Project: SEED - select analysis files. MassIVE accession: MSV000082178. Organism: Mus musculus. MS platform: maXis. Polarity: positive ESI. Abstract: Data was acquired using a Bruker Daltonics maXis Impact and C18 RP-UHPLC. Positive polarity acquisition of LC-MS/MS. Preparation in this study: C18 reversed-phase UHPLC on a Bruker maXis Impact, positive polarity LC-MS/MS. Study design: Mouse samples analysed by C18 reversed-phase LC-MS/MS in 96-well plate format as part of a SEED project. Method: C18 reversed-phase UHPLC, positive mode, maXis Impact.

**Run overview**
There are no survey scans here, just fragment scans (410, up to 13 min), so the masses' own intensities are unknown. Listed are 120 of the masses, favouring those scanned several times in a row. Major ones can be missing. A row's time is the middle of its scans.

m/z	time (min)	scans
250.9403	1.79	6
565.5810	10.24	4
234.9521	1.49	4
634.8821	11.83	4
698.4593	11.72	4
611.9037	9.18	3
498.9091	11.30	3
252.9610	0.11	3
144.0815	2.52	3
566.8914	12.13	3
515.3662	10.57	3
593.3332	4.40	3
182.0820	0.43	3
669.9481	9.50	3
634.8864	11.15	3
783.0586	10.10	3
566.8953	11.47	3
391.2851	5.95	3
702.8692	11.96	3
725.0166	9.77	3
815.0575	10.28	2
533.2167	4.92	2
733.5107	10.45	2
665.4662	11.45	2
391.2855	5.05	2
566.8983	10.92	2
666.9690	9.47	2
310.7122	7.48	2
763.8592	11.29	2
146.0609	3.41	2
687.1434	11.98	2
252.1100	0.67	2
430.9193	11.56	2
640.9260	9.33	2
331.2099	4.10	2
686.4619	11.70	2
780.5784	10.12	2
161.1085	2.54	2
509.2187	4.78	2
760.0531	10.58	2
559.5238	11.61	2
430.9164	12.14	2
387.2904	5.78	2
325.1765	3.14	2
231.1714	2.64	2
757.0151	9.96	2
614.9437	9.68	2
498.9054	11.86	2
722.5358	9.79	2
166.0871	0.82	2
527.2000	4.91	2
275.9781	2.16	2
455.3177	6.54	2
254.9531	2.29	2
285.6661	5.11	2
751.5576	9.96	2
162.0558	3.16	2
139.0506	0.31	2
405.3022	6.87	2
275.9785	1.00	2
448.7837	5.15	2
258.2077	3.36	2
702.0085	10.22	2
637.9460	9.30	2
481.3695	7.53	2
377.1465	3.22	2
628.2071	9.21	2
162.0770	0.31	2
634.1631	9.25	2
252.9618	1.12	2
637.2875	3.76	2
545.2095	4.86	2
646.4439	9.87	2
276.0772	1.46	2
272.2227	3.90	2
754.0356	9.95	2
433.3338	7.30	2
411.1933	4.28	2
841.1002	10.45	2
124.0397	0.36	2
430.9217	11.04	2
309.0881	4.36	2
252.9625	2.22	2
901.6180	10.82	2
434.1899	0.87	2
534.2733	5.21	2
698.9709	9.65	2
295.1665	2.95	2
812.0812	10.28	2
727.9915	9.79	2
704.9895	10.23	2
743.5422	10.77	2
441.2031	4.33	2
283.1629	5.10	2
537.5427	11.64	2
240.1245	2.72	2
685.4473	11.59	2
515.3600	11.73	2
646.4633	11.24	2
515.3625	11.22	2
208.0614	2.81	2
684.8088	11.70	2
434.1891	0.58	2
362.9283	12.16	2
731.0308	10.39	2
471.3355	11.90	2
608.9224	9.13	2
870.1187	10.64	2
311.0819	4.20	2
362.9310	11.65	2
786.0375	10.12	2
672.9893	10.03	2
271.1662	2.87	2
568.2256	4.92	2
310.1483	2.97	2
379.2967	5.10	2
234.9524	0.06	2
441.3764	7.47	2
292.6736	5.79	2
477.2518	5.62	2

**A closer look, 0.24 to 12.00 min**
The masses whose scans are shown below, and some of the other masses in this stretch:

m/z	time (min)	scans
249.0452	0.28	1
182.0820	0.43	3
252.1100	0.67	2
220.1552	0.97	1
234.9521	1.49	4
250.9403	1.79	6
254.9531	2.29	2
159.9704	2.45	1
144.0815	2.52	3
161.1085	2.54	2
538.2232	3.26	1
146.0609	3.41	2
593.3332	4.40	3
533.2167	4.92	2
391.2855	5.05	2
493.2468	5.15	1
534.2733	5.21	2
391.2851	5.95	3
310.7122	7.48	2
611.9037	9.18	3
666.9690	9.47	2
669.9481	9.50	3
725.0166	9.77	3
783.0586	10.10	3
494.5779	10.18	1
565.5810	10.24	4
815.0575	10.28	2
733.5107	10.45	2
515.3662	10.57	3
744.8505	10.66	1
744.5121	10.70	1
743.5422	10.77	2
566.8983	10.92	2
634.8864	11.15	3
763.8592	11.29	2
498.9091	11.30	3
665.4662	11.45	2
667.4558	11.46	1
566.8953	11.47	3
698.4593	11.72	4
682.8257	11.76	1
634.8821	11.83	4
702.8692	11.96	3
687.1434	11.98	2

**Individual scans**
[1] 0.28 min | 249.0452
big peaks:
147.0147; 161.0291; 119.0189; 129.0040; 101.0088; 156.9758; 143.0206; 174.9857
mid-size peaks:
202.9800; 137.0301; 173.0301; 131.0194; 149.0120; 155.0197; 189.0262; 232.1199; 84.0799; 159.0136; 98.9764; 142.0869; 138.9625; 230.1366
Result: No formula scored well. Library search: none.

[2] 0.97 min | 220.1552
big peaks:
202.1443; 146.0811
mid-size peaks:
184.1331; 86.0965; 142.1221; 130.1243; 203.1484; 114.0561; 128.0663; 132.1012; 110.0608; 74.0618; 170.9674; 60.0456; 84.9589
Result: [M+H]+ of C10H21NO4; best candidate, uncertain: Miglustat, CCCCN1CC(O)C(O)C(O)C1CO. Confidence 0.51.
Peaks:
- 202.1443 = C10H20NO3+
- 184.1331 = C10H18NO2+
- 146.0811 = C6H12NO3+
- 130.1243 = C7H16NO+
- 114.0561 = C5H8NO2+
- 110.0608 = C6H8NO+
- 86.0965 = C5H12N+
- 60.0456 = C2H6NO+
Structure candidates for C10H21NO4 [M+H]+, most likely first:
- Miglustat, CCCCN1CC(O)C(O)C(O)C1CO, p=0.51
- CCCCCN1CC(O)C(O)C(O)C1O (in silico), p=0.04
- not listed, p=0.45

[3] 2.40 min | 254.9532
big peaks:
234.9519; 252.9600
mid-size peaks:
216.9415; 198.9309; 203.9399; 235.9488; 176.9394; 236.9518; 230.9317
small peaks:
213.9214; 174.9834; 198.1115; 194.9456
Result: Likely inorganic or metal-containing ion. Confidence 0.80.

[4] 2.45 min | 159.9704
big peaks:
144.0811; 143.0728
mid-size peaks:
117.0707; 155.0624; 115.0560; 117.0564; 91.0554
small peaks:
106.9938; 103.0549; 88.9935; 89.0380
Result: No formula scored well. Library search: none.

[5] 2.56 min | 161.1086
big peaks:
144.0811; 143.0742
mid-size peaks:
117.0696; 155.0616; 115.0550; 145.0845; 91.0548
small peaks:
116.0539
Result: [M+H]+ of C10H12N2, probably Tryptamine, NCCc1c[nH]c2ccccc12. Confidence 0.83.
Peaks:
- 144.0811 = C10H10N+
- 143.0742 = C10H9N+•
- 117.0696 = C9H9+
- 115.0550 = C9H7+
- 91.0548 = C7H7+
Structure candidates for C10H12N2 [M+H]+, most likely first:
- Tryptamine, NCCc1c[nH]c2ccccc12, p=0.83
- not listed, p=0.17

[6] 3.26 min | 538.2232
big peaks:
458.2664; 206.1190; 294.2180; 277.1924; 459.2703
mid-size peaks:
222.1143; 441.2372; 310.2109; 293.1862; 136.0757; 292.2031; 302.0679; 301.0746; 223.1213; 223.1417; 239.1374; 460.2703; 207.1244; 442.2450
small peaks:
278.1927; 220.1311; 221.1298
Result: Likely formula C25H35N3O8S ([M+H]+, ion C25H36N3O8S+). Confidence 0.85.
Peaks:
- 458.2664 = C25H36N3O5+
- 301.0746 = C13H17O6S+
- 294.2180 = C16H28N3O2+
- 293.1862 = C16H25N2O3+
- 292.2031 = C16H26N3O2+
- 277.1924 = C16H25N2O2+
- 222.1143 = C12H16NO3+
- 221.1298 = C12H17N2O2+
- 220.1311 = C8H18N3O4+
- 206.1190 = C12H16NO2+
- 136.0757 = C8H10NO+

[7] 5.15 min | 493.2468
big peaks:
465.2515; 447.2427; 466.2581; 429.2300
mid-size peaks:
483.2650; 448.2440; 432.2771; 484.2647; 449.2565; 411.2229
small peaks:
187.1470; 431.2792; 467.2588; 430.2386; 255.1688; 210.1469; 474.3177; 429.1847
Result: Mass differences fit CO to 465.2515, CH2O2 to 447.2427, CH2O2 + H2O to 429.2300. No formula scored well. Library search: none.

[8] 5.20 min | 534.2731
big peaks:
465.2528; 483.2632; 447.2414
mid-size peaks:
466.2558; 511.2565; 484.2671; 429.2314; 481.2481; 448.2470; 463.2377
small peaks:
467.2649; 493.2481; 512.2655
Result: Ranked ion formulas (unconfirmed): C28H40NO9+ 0.13. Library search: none.

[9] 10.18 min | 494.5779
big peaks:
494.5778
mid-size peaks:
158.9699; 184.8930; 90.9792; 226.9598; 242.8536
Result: Likely inorganic or metal-containing ion. Confidence 0.80.

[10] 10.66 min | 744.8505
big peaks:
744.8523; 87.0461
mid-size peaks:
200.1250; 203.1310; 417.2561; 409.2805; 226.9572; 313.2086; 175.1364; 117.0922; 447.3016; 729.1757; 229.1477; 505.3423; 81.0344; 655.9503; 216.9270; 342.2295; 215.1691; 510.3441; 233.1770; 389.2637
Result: Low-mass fragments fit 117.0922 C6H13O2+, 81.0344 C5H5O+. No formula scored well. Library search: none.

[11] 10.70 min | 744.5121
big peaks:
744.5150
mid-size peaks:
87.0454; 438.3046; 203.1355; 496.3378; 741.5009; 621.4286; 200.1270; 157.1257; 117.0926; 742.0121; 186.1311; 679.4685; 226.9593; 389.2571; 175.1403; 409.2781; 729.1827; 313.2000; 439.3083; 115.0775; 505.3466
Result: Low-mass fragments fit 117.0926 C6H13O2+, 87.0454 C4H7O2+. No formula scored well. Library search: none.

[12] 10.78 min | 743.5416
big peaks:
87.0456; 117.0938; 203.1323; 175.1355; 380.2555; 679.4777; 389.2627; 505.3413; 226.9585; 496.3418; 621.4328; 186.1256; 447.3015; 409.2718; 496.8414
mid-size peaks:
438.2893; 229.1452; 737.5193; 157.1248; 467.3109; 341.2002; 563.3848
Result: Low-mass fragments fit 87.0456 C4H7O2+. No formula scored well. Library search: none.

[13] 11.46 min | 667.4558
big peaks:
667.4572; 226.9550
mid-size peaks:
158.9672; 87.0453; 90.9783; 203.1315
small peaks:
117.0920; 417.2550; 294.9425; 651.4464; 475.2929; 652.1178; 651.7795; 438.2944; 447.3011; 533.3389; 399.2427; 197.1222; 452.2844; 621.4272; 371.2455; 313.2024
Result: Low-mass fragments fit 117.0920 C6H13O2+, 87.0453 C4H7O2+. No formula scored well. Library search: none.

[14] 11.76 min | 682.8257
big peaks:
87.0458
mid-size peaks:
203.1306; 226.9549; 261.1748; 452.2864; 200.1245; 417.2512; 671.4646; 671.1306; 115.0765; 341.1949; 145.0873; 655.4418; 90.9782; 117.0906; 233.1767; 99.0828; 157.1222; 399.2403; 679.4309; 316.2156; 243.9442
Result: Low-mass fragments fit 145.0873 C7H13O3+, 115.0765 C6H11O2+. No formula scored well. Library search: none.

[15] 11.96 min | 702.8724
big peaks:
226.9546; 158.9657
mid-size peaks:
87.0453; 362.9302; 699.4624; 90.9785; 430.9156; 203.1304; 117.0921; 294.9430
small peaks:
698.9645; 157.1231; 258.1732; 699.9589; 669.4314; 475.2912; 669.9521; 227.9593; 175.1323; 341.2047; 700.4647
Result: Low-mass fragments fit 117.0921 C6H13O2+, 87.0453 C4H7O2+. No formula scored well. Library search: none.

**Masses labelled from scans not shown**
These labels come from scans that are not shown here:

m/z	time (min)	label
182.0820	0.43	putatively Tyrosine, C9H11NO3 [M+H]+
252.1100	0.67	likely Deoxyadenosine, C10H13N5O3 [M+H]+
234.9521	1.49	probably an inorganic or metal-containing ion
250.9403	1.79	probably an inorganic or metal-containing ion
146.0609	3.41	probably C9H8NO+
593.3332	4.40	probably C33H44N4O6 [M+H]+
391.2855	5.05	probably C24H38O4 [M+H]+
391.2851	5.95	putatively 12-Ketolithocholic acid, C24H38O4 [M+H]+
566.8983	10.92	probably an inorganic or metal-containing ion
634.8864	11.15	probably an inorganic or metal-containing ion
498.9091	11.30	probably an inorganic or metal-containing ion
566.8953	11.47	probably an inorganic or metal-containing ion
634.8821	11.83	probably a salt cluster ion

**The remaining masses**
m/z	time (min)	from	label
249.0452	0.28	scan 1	unknown
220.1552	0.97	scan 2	tentatively Miglustat, C10H21NO4 [M+H]+
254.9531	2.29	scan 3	probably an inorganic or metal-containing ion
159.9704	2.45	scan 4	unknown
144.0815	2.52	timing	probably [M+H-NH3]+ of the molecule that gives 161.1085 (likely Tryptamine)
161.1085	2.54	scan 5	likely Tryptamine, C10H12N2 [M+H]+
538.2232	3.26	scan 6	probably C25H35N3O8S [M+H]+
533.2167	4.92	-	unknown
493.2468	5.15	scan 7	unknown
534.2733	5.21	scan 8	unknown
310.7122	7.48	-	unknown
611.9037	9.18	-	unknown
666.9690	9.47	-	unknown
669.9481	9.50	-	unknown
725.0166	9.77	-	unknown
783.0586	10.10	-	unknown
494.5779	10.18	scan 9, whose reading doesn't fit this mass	unknown
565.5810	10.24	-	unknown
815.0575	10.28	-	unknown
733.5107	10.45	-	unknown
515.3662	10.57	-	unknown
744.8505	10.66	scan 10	unknown
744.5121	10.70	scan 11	unknown
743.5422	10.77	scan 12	unknown
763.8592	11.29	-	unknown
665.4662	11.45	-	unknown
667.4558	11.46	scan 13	unknown
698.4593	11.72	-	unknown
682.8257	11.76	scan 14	unknown
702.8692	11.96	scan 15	unknown
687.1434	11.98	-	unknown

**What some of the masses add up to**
- At 2.54 min, 2 masses probably come from one molecule, likely Tryptamine (C10H12N2): 161.1085 [M+H]+ and 144.0815 [M+H-NH3]+.